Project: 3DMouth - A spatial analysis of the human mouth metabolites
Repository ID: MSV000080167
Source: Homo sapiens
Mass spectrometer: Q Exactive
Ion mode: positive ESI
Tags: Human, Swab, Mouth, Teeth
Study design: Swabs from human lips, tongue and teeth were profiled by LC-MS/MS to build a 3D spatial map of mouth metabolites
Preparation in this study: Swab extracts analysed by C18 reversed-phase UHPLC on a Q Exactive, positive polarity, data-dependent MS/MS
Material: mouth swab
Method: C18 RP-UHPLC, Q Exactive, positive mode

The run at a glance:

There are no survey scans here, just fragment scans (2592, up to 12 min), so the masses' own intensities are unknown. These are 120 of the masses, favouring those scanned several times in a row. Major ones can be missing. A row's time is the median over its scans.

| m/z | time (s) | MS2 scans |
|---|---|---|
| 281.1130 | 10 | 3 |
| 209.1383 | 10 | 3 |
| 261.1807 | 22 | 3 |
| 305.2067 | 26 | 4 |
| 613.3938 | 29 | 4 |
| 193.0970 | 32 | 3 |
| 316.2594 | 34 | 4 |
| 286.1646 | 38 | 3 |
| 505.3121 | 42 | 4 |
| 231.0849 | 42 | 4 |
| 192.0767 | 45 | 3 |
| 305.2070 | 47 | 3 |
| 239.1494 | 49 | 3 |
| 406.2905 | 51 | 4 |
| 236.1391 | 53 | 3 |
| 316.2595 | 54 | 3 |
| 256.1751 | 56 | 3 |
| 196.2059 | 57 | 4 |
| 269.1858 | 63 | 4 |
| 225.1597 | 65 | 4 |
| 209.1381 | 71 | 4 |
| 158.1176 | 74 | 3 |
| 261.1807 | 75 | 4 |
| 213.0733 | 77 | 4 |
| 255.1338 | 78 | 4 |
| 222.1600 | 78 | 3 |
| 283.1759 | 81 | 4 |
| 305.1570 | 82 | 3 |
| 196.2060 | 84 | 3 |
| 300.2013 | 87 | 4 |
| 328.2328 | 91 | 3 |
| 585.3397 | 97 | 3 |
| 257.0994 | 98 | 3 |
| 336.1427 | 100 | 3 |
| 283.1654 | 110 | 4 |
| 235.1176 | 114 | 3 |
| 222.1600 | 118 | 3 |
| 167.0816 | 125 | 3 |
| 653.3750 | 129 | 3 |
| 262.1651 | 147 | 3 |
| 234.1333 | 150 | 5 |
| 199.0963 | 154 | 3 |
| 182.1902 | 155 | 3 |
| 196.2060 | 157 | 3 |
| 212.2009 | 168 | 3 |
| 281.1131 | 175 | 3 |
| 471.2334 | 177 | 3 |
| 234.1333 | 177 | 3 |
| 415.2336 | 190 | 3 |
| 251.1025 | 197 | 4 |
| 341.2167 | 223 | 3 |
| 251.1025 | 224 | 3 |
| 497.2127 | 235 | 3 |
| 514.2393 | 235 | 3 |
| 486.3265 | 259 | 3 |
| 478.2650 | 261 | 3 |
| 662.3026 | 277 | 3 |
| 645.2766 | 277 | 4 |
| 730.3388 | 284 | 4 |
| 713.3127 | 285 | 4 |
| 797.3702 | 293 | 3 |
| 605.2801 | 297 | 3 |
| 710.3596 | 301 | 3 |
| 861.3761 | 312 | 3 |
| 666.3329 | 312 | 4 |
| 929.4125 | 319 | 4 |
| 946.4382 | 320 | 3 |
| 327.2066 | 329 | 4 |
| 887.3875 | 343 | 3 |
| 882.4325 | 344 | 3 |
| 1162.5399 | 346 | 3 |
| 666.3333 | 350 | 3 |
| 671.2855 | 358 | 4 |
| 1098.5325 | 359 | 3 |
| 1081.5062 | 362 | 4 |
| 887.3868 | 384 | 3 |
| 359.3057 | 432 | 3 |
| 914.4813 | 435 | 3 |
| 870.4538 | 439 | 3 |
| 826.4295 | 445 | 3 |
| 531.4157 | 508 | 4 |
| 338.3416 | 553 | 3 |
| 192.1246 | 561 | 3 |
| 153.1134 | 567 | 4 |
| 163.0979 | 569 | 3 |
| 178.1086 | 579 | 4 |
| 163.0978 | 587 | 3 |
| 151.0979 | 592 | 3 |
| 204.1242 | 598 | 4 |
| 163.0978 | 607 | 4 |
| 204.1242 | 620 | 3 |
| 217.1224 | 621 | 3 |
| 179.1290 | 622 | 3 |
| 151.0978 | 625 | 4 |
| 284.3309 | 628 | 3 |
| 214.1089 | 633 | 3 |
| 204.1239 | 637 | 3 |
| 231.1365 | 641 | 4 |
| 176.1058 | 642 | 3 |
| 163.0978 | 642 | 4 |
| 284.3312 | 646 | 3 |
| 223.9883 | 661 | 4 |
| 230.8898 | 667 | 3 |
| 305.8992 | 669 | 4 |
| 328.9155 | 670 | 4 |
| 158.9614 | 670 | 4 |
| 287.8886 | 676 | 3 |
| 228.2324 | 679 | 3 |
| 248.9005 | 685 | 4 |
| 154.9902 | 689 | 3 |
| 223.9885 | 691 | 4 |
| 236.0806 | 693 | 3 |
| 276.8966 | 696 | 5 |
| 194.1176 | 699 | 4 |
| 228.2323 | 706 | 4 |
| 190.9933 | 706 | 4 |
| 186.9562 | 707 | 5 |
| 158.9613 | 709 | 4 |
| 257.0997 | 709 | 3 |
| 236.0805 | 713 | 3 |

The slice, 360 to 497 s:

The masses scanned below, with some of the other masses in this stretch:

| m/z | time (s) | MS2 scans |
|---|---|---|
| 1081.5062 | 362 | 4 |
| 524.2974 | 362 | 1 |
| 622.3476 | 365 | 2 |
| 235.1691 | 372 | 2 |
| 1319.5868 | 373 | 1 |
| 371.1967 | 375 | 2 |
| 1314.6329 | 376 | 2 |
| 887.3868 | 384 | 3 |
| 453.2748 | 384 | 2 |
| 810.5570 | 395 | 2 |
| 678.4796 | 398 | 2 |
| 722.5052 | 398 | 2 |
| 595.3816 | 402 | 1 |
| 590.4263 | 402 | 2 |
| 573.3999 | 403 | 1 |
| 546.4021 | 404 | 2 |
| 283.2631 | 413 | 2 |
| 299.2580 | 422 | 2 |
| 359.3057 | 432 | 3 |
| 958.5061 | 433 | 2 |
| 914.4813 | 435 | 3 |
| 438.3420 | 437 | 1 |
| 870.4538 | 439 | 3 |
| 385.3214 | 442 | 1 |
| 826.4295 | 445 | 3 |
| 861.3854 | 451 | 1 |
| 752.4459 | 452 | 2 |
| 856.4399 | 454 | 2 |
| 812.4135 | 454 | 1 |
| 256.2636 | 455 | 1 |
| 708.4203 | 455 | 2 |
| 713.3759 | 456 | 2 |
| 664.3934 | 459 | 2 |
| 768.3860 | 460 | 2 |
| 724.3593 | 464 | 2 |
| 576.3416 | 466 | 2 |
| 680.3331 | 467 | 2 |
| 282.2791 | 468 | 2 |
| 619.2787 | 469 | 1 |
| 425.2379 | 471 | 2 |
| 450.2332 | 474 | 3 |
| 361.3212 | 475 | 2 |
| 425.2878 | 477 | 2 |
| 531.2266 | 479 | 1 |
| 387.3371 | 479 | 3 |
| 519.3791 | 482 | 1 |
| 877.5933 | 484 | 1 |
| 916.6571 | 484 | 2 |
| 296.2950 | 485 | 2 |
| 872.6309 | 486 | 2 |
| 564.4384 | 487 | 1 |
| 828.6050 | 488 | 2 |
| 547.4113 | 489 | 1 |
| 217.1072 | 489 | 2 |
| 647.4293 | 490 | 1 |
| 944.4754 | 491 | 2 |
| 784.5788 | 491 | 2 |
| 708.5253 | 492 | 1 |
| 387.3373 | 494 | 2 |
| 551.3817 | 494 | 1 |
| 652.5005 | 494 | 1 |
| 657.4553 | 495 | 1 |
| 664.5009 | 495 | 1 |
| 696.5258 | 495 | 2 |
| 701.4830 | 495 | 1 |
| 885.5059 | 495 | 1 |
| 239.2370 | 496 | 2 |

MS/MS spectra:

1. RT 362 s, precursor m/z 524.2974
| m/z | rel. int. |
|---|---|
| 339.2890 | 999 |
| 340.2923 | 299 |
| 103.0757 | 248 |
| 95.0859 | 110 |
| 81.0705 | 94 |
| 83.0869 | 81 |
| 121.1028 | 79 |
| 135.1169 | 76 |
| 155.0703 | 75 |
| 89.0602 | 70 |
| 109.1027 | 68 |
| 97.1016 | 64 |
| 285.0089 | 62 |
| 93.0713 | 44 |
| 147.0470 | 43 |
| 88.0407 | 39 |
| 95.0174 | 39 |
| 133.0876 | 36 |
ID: Composition C24H47NO9P+; not identified further.
Assigned peaks:
m/z 81.0705 C6H9+
m/z 83.0869 C6H11+
m/z 89.0602 C4H9O2+
m/z 93.0713 C7H9+
m/z 95.0859 C7H11+
m/z 97.1016 C7H13+
m/z 103.0757 C5H11O2+
m/z 109.1027 C8H13+
m/z 121.1028 C9H13+
m/z 135.1169 C10H15+
m/z 339.2890 C21H39O3+

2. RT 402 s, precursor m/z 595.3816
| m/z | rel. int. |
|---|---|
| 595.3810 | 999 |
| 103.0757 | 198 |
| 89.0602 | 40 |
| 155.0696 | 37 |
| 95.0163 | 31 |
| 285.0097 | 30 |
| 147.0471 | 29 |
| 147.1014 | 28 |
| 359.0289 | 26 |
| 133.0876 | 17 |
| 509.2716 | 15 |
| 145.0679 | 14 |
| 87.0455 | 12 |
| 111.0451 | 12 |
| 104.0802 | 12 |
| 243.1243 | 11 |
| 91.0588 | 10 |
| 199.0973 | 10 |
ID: Likely formula C31H56O9 ([M+Na]+, ion C31H56NaO9+).
Possible structures for C31H56O9 [M+Na]+ (probability):
0.08 CCCCCCC(C)(C)c1ccc(OCCOCCOCCOCCOCCOCCOCCOCCO)cc1
0.03 COCCOCCOCCOCCOCCOCCOCCOCCOc1ccc(C(C)(C)CC(C)(C)C)cc1 (in silico)
0.89 other
Assigned peaks:
m/z 87.0455 C4H7O2+
m/z 103.0757 C5H11O2+
m/z 111.0451 C6H7O2+
m/z 147.1014 C7H15O3+
m/z 199.0973 C10H15O4+
m/z 243.1243 C12H19O5+
m/z 509.2716 C25H42NaO9+ (loss of C6H14)
m/z 595.3810 precursor

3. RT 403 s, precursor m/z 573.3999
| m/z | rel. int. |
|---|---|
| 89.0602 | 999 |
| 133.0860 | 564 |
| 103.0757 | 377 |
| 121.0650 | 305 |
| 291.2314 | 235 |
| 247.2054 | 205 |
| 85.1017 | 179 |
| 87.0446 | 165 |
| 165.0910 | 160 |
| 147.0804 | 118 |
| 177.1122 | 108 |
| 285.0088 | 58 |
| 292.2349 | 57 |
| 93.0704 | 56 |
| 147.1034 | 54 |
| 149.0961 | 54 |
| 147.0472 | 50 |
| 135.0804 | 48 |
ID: Appears at about the same time as scan 2, and the two masses fit one molecule, C31H56O9, as [M+Na]+ there and [M+H]+ here. [M+H]+ of C31H56O9; a weak lead is CCCCCCCCCc1ccc(OCCOCCOCCOCCOCCOCCOCCOCCO)cc1 or something close to it.
Possible structures for C31H56O9 [M+H]+ (probability):
0.25 CCCCCCCCCc1ccc(OCCOCCOCCOCCOCCOCCOCCOCCO)cc1
0.06 CCCCCCC(C)(C)c1ccc(OCCOCCOCCOCCOCCOCCOCCOCCO)cc1
0.03 CCC(C)CCC(CC)c1ccc(OCCOCCOCCOCCOCCOCCOCCOCCO)cc1
0.66 other
Assigned peaks:
m/z 85.1017 C6H13+
m/z 87.0446 C4H7O2+
m/z 93.0704 C7H9+
m/z 103.0757 C5H11O2+
m/z 121.0650 C8H9O+
m/z 135.0804 C9H11O+
m/z 147.0804 C10H11O+
m/z 147.1034 C7H15O3+
m/z 149.0961 C10H13O+
m/z 165.0910 C10H13O2+
m/z 247.2054 C17H27O+
m/z 291.2314 C19H31O2+

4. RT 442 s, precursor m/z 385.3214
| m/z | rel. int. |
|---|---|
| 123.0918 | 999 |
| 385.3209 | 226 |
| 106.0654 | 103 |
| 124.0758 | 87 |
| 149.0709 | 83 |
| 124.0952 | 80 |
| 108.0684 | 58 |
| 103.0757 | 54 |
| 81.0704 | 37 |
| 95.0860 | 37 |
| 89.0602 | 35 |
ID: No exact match. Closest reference: FA 18:2 amide of phenethylamine ([M+H]+ 384.3261), shifted by +0.9952 (+N -CH). Likely C25H40N2O, observed as [M+H]+. Treat the relationship as a lead only.
Assigned peaks:
m/z 81.0704 C6H9+
m/z 95.0860 C7H11+
m/z 106.0654 C7H8N+
m/z 123.0918 C7H11N2+
m/z 149.0709 C8H9N2O+
m/z 385.3209 precursor

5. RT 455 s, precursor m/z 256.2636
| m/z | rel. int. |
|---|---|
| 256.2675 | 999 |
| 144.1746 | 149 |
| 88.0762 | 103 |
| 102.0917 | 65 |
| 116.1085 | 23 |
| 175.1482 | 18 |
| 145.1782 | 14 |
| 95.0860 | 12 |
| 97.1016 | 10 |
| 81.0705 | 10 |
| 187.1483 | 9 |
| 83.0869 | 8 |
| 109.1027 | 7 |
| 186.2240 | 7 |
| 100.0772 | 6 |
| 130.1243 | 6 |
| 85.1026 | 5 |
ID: Likely formula C16H33NO ([M+H]+, ion C16H34NO+).
Possible structures for C16H33NO [M+H]+ (probability):
0.29 Palmitamide, CCCCCCCCCCCCCCCC(N)=O
0.71 other
Assigned peaks:
m/z 81.0705 C6H9+
m/z 83.0869 C6H11+
m/z 88.0762 C4H10NO+
m/z 95.0860 C7H11+
m/z 97.1016 C7H13+
m/z 100.0772 C5H10NO+
m/z 102.0917 C5H12NO+
m/z 109.1027 C8H13+
m/z 116.1085 C6H14NO+
m/z 130.1243 C7H16NO+
m/z 144.1746 C9H22N+
m/z 186.2240 C12H28N+ (loss of C4H6O)

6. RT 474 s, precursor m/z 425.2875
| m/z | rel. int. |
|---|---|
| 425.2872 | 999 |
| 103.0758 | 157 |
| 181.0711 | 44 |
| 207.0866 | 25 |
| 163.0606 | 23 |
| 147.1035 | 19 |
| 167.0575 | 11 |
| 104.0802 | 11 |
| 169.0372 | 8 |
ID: Likely Span 40, CCCCCCCCCCCCCCCC(=O)OCC(O)C1OCC(O)C1O or a close isomer (C22H42O6, [M+Na]+). This scan alone may not settle the call.
Possible structures for C22H42O6 [M+Na]+ (probability):
0.34 Span 40, CCCCCCCCCCCCCCCC(=O)OCC(O)C1OCC(O)C1O
0.66 other
Assigned peaks:
m/z 103.0758 C5H11O2+
m/z 147.1035 C7H15O3+
m/z 163.0606 C6H11O5+
m/z 167.0575 C5H11O6+
m/z 181.0711 C6H13O6+
m/z 207.0866 C8H15O6+
m/z 425.2872 precursor

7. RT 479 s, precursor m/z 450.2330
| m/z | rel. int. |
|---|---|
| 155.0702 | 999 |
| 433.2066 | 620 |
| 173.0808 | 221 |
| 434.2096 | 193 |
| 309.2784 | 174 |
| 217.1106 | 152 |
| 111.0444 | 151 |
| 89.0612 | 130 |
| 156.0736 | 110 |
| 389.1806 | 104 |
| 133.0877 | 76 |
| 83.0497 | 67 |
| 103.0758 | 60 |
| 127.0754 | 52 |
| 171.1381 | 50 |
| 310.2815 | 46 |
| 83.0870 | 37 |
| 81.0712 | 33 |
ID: [M+NH4]+ of C20H32O10, probably 1,4,7,14,17,20-hexaoxacyclohexacosane-8,13,21,26-tetrone, O=C1CCCCC(=O)OCCOCCOC(=O)CCCCC(=O)OCCOCCO1.
Possible structures for C20H32O10 [M+NH4]+ (probability):
0.72 1,4,7,14,17,20-hexaoxacyclohexacosane-8,13,21,26-tetrone, O=C1CCCCC(=O)OCCOCCOC(=O)CCCCC(=O)OCCOCCO1
0.28 other
Assigned peaks:
m/z 83.0497 C5H7O+
m/z 89.0612 C4H9O2+
m/z 103.0758 C5H11O2+
m/z 111.0444 C6H7O2+
m/z 127.0754 C7H11O2+
m/z 133.0877 C6H13O3+
m/z 171.1381 C10H19O2+
m/z 173.0808 C8H13O4+
m/z 389.1806 C18H29O9+ (loss of C2H7NO)
m/z 433.2066 C20H33O10+ (loss of NH3)

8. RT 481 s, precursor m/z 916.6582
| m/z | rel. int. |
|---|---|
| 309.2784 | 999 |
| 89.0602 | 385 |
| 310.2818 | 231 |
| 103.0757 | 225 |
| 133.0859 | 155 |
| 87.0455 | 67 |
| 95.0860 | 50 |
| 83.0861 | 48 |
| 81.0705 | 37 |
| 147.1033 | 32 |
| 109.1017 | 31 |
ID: Likely CCCCCCCCC=CCCCCCCCC(=O)OCCOCCOCCOCCOCCOCCOCCOCCOCCOCCOCCOCCOCCOCCO or a close isomer (C46H90O16, [M+NH4]+).
Assigned peaks:
m/z 83.0861 C6H11+
m/z 87.0455 C4H7O2+
m/z 89.0602 C4H9O2+
m/z 95.0860 C7H11+
m/z 103.0757 C5H11O2+
m/z 133.0859 C6H13O3+
m/z 309.2784 C20H37O2+

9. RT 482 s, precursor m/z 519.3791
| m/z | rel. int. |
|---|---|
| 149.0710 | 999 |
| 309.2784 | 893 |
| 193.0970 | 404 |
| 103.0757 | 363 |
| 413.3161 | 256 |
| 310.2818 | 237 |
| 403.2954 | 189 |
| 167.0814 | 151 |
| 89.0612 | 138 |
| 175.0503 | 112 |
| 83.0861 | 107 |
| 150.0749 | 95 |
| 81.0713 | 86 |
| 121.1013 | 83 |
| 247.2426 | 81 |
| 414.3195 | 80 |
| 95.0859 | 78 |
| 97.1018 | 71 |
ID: Fragments with one fitting formula: 97.1018 C7H13+, 89.0612 C4H9O2+, 83.0861 C6H11+, 81.0713 C6H9+. Ranked ion formulas (unconfirmed): C30H51N2O5+ 0.30.

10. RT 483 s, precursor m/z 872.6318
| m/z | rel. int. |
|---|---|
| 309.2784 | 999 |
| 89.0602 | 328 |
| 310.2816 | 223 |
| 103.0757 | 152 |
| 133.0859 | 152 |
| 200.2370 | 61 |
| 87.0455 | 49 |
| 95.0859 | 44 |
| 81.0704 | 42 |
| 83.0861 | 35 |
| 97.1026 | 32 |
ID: Likely formula C44H86O15 ([M+NH4]+, ion C44H90NO15+).
Possible structures for C44H86O15 [M+NH4]+ (probability):
0.21 CCCCCCCCC=CCCCCCCCC(=O)OCCOCCOCCOCCOCCOCCOCCOCCOCCOCCOCCOCCOCCO (in silico)
0.79 other
Assigned peaks:
m/z 81.0704 C6H9+
m/z 87.0455 C4H7O2+
m/z 89.0602 C4H9O2+
m/z 95.0859 C7H11+
m/z 103.0757 C5H11O2+
m/z 133.0859 C6H13O3+
m/z 200.2370 C13H30N+
m/z 309.2784 C20H37O2+

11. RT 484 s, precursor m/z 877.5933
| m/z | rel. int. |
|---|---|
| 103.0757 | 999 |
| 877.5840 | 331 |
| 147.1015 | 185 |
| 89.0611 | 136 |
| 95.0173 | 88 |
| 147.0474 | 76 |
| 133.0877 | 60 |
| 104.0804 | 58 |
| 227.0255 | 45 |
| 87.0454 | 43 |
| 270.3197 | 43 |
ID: Elutes with scan 10, and together they fit one molecule, C44H86O15, as [M+NH4]+ there and [M+Na]+ here. That would make the ion C44H86NaO15+.
Assigned peaks:
m/z 87.0454 C4H7O2+
m/z 89.0611 C4H9O2+
m/z 103.0757 C5H11O2+
m/z 133.0877 C6H13O3+
m/z 147.1015 C7H15O3+
m/z 877.5840 precursor

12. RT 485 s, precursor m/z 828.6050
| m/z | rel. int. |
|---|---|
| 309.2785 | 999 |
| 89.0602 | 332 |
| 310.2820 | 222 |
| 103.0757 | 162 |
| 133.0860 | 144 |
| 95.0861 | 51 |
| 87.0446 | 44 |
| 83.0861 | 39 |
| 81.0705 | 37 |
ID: [M+NH4]+ of C42H82O14; a weak lead is CCCCCCCCC=CCCCCCCCC(=O)OCCOCCOCCOCCOCCOCCOCCOCCOCCOCCOCCOCCO or something close to it.
Assigned peaks:
m/z 87.0446 C4H7O2+
m/z 89.0602 C4H9O2+
m/z 95.0861 C7H11+
m/z 103.0757 C5H11O2+
m/z 133.0860 C6H13O3+
m/z 309.2785 C20H37O2+

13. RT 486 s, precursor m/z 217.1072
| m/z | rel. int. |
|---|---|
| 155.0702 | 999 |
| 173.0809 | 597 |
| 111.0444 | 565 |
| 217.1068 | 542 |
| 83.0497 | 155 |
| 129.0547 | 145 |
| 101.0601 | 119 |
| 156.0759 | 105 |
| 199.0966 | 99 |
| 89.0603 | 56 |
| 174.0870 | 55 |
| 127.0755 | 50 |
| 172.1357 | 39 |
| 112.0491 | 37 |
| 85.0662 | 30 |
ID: [M+H]+ of C10H16O5; best candidate, uncertain: Lactone G (AA-DEG), O=C1CCCCC(=O)OCCOCCO1.
Possible structures for C10H16O5 [M+H]+ (probability):
0.63 Lactone G (AA-DEG), O=C1CCCCC(=O)OCCOCCO1
0.37 other
Assigned peaks:
m/z 83.0497 C5H7O+
m/z 89.0603 C4H9O2+
m/z 101.0601 C5H9O2+
m/z 111.0444 C6H7O2+
m/z 127.0755 C7H11O2+ (loss of C3H6O3)
m/z 129.0547 C6H9O3+ (loss of C4H8O2)
m/z 173.0809 C8H13O4+ (loss of C2H4O)
m/z 199.0966 C10H15O4+ (loss of H2O)
m/z 217.1068 precursor

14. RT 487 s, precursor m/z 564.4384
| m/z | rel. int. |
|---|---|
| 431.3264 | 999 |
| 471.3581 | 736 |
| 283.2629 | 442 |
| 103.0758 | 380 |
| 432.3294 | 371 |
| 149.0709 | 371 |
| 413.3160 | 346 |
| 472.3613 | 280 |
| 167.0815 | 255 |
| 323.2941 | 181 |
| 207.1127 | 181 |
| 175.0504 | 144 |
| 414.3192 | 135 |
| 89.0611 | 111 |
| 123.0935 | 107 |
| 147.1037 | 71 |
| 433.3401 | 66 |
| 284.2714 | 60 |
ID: Tentative composition C32H58N3O5+. Another ion of the same compound would help confirm this.
Assigned peaks:
m/z 103.0758 C5H11O2+
m/z 123.0935 C7H11N2+
m/z 147.1037 C7H15O3+
m/z 149.0709 C8H9N2O+
m/z 167.0815 C8H11N2O2+
m/z 175.0504 C9H7N2O2+
m/z 207.1127 C11H15N2O2+
m/z 283.2629 C18H35O2+
m/z 284.2714 C16H34N3O+
m/z 323.2941 C21H39O2+
m/z 431.3264 C26H43N2O3+
m/z 433.3401 C26H45N2O3+
m/z 471.3581 C29H47N2O3+

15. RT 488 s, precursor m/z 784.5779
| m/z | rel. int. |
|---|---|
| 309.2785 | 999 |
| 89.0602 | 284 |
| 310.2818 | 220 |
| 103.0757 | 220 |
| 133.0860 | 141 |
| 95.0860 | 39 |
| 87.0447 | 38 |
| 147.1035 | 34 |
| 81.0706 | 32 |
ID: Likely formula C40H78O13 ([M+NH4]+, ion C40H82NO13+).
Possible structures for C40H78O13 [M+NH4]+ (probability):
0.11 CCCCCCCCC=CCCCCCCCC(=O)OCCOCCOCCOCCOCCOCCOCCOCCOCCOCCOCCO (in silico)
0.89 other
Assigned peaks:
m/z 89.0602 C4H9O2+
m/z 103.0757 C5H11O2+
m/z 133.0860 C6H13O3+
m/z 309.2785 C20H37O2+

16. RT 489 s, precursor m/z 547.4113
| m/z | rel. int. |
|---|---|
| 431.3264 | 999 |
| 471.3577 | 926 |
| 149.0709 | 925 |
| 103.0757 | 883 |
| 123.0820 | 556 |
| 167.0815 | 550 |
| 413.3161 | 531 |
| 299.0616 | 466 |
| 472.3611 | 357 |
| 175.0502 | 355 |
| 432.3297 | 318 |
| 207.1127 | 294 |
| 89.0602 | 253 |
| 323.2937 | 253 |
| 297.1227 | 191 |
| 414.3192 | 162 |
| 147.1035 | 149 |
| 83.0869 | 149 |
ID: Tentative composition C32H55N2O5+.
Assigned peaks:
m/z 83.0869 C6H11+
m/z 103.0757 C5H11O2+
m/z 123.0820 C8H11O+
m/z 147.1035 C7H15O3+
m/z 149.0709 C8H9N2O+
m/z 167.0815 C8H11N2O2+
m/z 175.0502 C9H7N2O2+
m/z 207.1127 C11H15N2O2+
m/z 323.2937 C21H39O2+
m/z 413.3161 C26H41N2O2+
m/z 431.3264 C26H43N2O3+
m/z 471.3577 C29H47N2O3+ (loss of C3H8O2)

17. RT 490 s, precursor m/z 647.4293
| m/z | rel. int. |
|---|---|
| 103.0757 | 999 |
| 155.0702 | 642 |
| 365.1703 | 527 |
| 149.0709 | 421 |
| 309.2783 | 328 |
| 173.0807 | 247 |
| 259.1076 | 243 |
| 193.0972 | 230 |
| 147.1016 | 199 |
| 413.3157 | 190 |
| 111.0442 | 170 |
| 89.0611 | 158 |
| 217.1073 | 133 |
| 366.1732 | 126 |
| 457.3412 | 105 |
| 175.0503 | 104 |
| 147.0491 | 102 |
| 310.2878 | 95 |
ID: Fragments with one fitting formula: 89.0611 C4H9O2+. Commonly read as 89.0611 (polyethylene glycol unit), though other structures fit.

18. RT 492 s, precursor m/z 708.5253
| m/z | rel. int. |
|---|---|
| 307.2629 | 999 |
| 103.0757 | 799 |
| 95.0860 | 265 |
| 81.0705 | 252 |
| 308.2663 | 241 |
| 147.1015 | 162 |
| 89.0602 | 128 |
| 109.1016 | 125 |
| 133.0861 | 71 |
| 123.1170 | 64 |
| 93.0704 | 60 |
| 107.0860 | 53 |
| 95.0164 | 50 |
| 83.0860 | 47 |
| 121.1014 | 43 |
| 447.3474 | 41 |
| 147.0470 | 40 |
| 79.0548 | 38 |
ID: Likely formula C37H70O11 ([M+NH4]+, ion C37H74NO11+).
Possible structures for C37H70O11 [M+NH4]+ (probability):
0.14 CCCCCC=CCC=CCCCCCCCC(=O)OCCOCCOCCOCCOCCOCCOCCOCCOCCOC (in silico)
0.86 other
Assigned peaks:
m/z 81.0705 C6H9+
m/z 83.0860 C6H11+
m/z 93.0704 C7H9+
m/z 95.0860 C7H11+
m/z 103.0757 C5H11O2+
m/z 107.0860 C8H11+
m/z 109.1016 C8H13+
m/z 121.1014 C9H13+
m/z 123.1170 C9H15+
m/z 147.1015 C7H15O3+
m/z 307.2629 C20H35O2+

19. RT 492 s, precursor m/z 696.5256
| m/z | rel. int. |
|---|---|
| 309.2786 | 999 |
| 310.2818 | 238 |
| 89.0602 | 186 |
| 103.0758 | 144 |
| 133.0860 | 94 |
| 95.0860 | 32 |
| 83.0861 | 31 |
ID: [M+NH4]+ of C36H70O11; a weak lead is CCCCCCCCC=CCCCCCCCC(=O)OCCOCCOCCOCCOCCOCCOCCOCCOCCO or something close to it.
Assigned peaks:
m/z 89.0602 C4H9O2+
m/z 103.0758 C5H11O2+
m/z 133.0860 C6H13O3+
m/z 309.2786 C20H37O2+

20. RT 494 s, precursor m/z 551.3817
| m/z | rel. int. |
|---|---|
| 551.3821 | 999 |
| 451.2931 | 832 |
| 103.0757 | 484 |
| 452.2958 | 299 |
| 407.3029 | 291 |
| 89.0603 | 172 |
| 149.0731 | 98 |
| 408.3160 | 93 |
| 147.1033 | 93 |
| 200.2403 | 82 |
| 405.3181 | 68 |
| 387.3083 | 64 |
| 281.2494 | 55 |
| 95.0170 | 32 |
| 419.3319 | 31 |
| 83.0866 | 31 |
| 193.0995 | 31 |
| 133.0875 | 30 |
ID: Tentative composition C32H52N2NaO4+. Another ion of the same compound would help confirm this.
Assigned peaks:
m/z 103.0757 C5H11O2+
m/z 147.1033 C7H15O3+
m/z 149.0731 C8H9N2O+
m/z 281.2494 C18H33O2+
m/z 387.3083 C29H39+
m/z 551.3821 precursor

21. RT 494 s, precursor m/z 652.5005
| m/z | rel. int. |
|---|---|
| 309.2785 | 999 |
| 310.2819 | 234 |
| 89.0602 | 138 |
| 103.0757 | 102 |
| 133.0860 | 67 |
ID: [M+NH4]+ of C34H66O10; a weak lead is CCCCCCCCC=CCCCCCCCC(=O)OCCOCCOCCOCCOCCOCCOCCOCCO or something close to it. Likely class: Fatty Acyls.
Assigned peaks:
m/z 103.0757 C5H11O2+
m/z 309.2785 C20H37O2+

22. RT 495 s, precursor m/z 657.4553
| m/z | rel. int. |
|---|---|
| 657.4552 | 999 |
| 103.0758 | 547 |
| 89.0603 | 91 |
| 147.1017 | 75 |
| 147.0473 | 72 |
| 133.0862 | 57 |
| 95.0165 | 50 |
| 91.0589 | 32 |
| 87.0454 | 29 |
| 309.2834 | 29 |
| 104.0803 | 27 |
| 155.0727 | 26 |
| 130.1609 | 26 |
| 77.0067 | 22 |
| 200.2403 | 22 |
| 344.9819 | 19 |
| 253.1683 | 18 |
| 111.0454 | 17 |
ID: Elutes with scan 21, and together they fit one molecule, C34H66O10, as [M+NH4]+ there and [M+Na]+ here. The ion is then C34H66NaO10+.
Possible structures for C34H66O10 [M+Na]+ (probability):
0.14 CCCCCCCCC=CCCCCCCCC(=O)OCCOCCOCCOCCOCCOCCOCCOCCO
0.86 other
Assigned peaks:
m/z 87.0454 C4H7O2+
m/z 103.0758 C5H11O2+
m/z 147.1017 C7H15O3+
m/z 309.2834 C20H37O2+
m/z 657.4552 precursor

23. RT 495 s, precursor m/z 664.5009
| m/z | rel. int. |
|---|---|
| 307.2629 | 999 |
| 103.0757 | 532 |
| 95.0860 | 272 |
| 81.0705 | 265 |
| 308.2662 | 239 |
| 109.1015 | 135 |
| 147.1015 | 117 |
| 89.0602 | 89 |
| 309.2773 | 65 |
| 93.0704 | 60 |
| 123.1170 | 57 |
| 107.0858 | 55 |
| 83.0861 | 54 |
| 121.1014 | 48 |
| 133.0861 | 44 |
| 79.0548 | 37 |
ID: Tentative composition C35H70NO10+.
Possible structures for C35H66O10 [M+NH4]+ (probability):
0.14 CCCCCC=CCC=CCCCCCCCC(=O)OCCOCCOCCOCCOCCOCCOCCOCCOC (in silico)
0.86 other
Assigned peaks:
m/z 81.0705 C6H9+
m/z 83.0861 C6H11+
m/z 93.0704 C7H9+
m/z 95.0860 C7H11+
m/z 103.0757 C5H11O2+
m/z 107.0858 C8H11+
m/z 109.1015 C8H13+
m/z 121.1014 C9H13+
m/z 123.1170 C9H15+
m/z 147.1015 C7H15O3+
m/z 307.2629 C20H35O2+
m/z 309.2773 C20H37O2+

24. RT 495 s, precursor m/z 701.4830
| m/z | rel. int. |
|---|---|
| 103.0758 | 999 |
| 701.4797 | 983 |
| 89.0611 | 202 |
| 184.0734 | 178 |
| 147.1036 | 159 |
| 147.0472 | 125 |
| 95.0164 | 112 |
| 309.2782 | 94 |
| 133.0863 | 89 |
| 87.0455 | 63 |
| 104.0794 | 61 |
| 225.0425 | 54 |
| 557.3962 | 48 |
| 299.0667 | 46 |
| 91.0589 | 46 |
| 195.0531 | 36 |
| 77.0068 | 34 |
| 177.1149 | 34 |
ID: Comes out with scan 19, and together they fit one molecule, C36H70O11, as [M+NH4]+ there and [M+Na]+ here. So this ion is probably C36H70NaO11+.
Assigned peaks:
m/z 87.0455 C4H7O2+
m/z 89.0611 C4H9O2+
m/z 103.0758 C5H11O2+
m/z 133.0863 C6H13O3+
m/z 147.1036 C7H15O3+
m/z 225.0425 C10H9O6+
m/z 557.3962 C27H57O11+
m/z 701.4797 precursor

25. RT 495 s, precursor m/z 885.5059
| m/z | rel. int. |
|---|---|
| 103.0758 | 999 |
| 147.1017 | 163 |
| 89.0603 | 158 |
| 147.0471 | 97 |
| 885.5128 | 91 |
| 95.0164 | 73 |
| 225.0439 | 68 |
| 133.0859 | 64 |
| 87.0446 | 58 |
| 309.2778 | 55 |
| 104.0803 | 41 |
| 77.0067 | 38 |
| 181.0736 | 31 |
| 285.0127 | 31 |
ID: Fragments with one fitting formula: 89.0603 C4H9O2+, 87.0446 C4H7O2+. Commonly read as 89.0603 (polyethylene glycol unit), though other structures fit.

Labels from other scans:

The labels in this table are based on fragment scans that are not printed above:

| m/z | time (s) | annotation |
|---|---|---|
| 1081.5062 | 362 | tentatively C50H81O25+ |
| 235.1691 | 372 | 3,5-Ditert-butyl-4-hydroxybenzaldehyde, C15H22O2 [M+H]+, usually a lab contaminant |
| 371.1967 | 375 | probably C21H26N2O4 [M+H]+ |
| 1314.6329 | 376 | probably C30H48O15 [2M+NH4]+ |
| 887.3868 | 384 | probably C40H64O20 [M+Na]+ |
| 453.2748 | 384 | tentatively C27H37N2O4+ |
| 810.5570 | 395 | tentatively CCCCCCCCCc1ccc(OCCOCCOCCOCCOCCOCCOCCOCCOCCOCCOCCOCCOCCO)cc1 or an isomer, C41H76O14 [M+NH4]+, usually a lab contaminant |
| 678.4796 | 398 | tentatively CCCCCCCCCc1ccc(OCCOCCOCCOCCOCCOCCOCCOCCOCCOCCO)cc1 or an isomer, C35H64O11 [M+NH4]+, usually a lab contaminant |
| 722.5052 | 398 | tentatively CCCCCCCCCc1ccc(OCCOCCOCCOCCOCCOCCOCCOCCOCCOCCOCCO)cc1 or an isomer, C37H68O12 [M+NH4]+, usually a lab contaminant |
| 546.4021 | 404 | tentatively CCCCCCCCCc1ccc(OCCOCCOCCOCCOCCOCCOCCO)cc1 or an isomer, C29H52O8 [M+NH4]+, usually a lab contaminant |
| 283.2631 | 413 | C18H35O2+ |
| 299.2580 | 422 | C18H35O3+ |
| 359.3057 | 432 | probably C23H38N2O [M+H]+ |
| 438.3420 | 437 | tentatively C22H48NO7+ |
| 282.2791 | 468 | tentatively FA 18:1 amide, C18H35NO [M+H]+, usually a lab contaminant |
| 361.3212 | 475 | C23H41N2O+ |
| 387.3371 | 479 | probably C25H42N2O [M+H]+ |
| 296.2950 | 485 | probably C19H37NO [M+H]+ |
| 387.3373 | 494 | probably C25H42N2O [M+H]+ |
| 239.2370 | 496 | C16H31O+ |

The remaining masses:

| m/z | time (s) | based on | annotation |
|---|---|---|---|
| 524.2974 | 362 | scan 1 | C24H47NO9P+ |
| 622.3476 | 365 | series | probably an ethoxylated polymer, in a series 44.026 Da apart in neutral mass |
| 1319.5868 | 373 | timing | probably [2M+Na]+ of the molecule that gives 1314.6329 (C30H48O15) |
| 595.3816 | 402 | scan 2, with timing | probably [M+Na]+ of the molecule that gives 573.3999 (tentatively CCCCCCCCCc1ccc(OCCOCCOCCOCCOCCOCCOCCOCCO)cc1 or an isomer), usually a lab contaminant |
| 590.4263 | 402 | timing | probably [M+NH4]+ of the molecule that gives 573.3999 (tentatively CCCCCCCCCc1ccc(OCCOCCOCCOCCOCCOCCOCCOCCO)cc1 or an isomer), usually a lab contaminant |
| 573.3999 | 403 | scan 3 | tentatively CCCCCCCCCc1ccc(OCCOCCOCCOCCOCCOCCOCCOCCO)cc1 or an isomer, C31H56O9 [M+H]+, usually a lab contaminant |
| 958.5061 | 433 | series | probably an ethoxylated polymer, in a series 44.026 Da apart in neutral mass |
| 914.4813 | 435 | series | probably an ethoxylated polymer, in a series 44.026 Da apart in neutral mass |
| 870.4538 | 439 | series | probably an ethoxylated polymer, in a series 44.026 Da apart in neutral mass |
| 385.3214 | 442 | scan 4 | probably C25H40N2O [M+H]+ |
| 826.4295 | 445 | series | probably an ethoxylated polymer, in a series 44.026 Da apart in neutral mass |
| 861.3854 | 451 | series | probably an ethoxylated polymer, in a series 44.026 Da apart in neutral mass |
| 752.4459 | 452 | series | probably an ethoxylated polymer, in a series 44.026 Da apart in neutral mass |
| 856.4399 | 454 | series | probably an ethoxylated polymer, in a series 44.026 Da apart in neutral mass |
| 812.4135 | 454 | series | probably an ethoxylated polymer, in a series 44.026 Da apart in neutral mass |
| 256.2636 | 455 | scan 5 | probably C16H33NO [M+H]+ |
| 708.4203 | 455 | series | probably an ethoxylated polymer, in a series 44.026 Da apart in neutral mass |
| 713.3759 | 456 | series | probably an ethoxylated polymer, in a series 44.026 Da apart in neutral mass |
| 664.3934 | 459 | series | probably an ethoxylated polymer, in a series 44.026 Da apart in neutral mass |
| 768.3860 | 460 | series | probably an ethoxylated polymer, in a series 44.026 Da apart in neutral mass |
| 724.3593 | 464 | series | probably an ethoxylated polymer, in a series 44.026 Da apart in neutral mass |
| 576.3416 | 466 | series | probably an ethoxylated polymer, in a series 44.026 Da apart in neutral mass |
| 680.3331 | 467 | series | probably an ethoxylated polymer, in a series 44.026 Da apart in neutral mass |
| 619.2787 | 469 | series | probably an ethoxylated polymer, in a series 44.026 Da apart in neutral mass |
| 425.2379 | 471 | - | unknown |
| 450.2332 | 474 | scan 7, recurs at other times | likely 1,4,7,14,17,20-hexaoxacyclohexacosane-8,13,21,26-tetrone, C20H32O10 [M+NH4]+, usually a lab contaminant (perhaps background, or a peak's tail) |
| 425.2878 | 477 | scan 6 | likely Span 40 or an isomer, C22H42O6 [M+Na]+, usually a lab contaminant |
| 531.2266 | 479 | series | probably an ethoxylated polymer, in a series 44.026 Da apart in neutral mass |
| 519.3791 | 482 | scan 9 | unknown |
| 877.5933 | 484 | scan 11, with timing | probably [M+Na]+ of the molecule that gives 872.6309 (C44H86O15), in a PEG-type series, so probably a contaminant |
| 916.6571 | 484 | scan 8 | likely CCCCCCCCC=CCCCCCCCC(=O)OCCOCCOCCOCCOCCOCCOCCOCCOCCOCCOCCOCCOCCOCCO or an isomer, C46H90O16 [M+NH4]+, usually a lab contaminant |
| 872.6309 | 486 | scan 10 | probably C44H86O15 [M+NH4]+, in a PEG-type series, so probably a contaminant |
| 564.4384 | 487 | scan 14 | tentatively C32H58N3O5+ |
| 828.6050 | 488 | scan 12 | tentatively CCCCCCCCC=CCCCCCCCC(=O)OCCOCCOCCOCCOCCOCCOCCOCCOCCOCCOCCOCCO or an isomer, C42H82O14 [M+NH4]+, usually a lab contaminant |
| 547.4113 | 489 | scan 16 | tentatively C32H55N2O5+ |
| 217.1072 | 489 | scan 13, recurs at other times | tentatively Lactone G (AA-DEG), C10H16O5 [M+H]+, usually a lab contaminant (perhaps background, or a peak's tail) |
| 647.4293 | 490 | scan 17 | unknown |
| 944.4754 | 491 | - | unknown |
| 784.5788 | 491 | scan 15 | probably C40H78O13 [M+NH4]+, in a PEG-type series, so probably a contaminant |
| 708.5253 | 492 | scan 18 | probably C37H70O11 [M+NH4]+ |
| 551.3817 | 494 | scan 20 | tentatively C32H52N2NaO4+ |
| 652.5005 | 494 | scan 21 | tentatively CCCCCCCCC=CCCCCCCCC(=O)OCCOCCOCCOCCOCCOCCOCCOCCO or an isomer, C34H66O10 [M+NH4]+, usually a lab contaminant |
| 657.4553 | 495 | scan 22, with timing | probably [M+Na]+ of the molecule that gives 652.5005 (C34H66O10), usually a lab contaminant |
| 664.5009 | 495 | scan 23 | tentatively C35H70NO10+ |
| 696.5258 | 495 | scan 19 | tentatively CCCCCCCCC=CCCCCCCCC(=O)OCCOCCOCCOCCOCCOCCOCCOCCOCCO or an isomer, C36H70O11 [M+NH4]+, usually a lab contaminant |
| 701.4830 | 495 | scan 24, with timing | probably [M+Na]+ of the molecule that gives 696.5258 (C36H70O11), usually a lab contaminant |
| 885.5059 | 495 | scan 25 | unknown |

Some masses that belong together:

- At 376 s, 2 masses probably come from one molecule, C30H48O15: 1314.6329 [2M+NH4]+ and 1319.5868 [2M+Na]+.
- At 403 s, 3 masses probably come from one molecule, tentatively CCCCCCCCCc1ccc(OCCOCCOCCOCCOCCOCCOCCOCCO)cc1 or an isomer (C31H56O9), usually a lab contaminant: 573.3999 [M+H]+, 595.3816 [M+Na]+ and 590.4263 [M+NH4]+.
- At 486 s, 2 masses probably come from one molecule, C44H86O15, in a PEG-type series, so probably a contaminant: 872.6309 [M+NH4]+ and 877.5933 [M+Na]+.
- At 494 s, 2 masses probably come from one molecule, tentatively CCCCCCCCC=CCCCCCCCC(=O)OCCOCCOCCOCCOCCOCCOCCOCCO or an isomer (C34H66O10), usually a lab contaminant: 652.5005 [M+NH4]+ and 657.4553 [M+Na]+.
- At 495 s, 2 masses probably come from one molecule, tentatively CCCCCCCCC=CCCCCCCCC(=O)OCCOCCOCCOCCOCCOCCOCCOCCOCCO or an isomer (C36H70O11), usually a lab contaminant: 696.5258 [M+NH4]+ and 701.4830 [M+Na]+.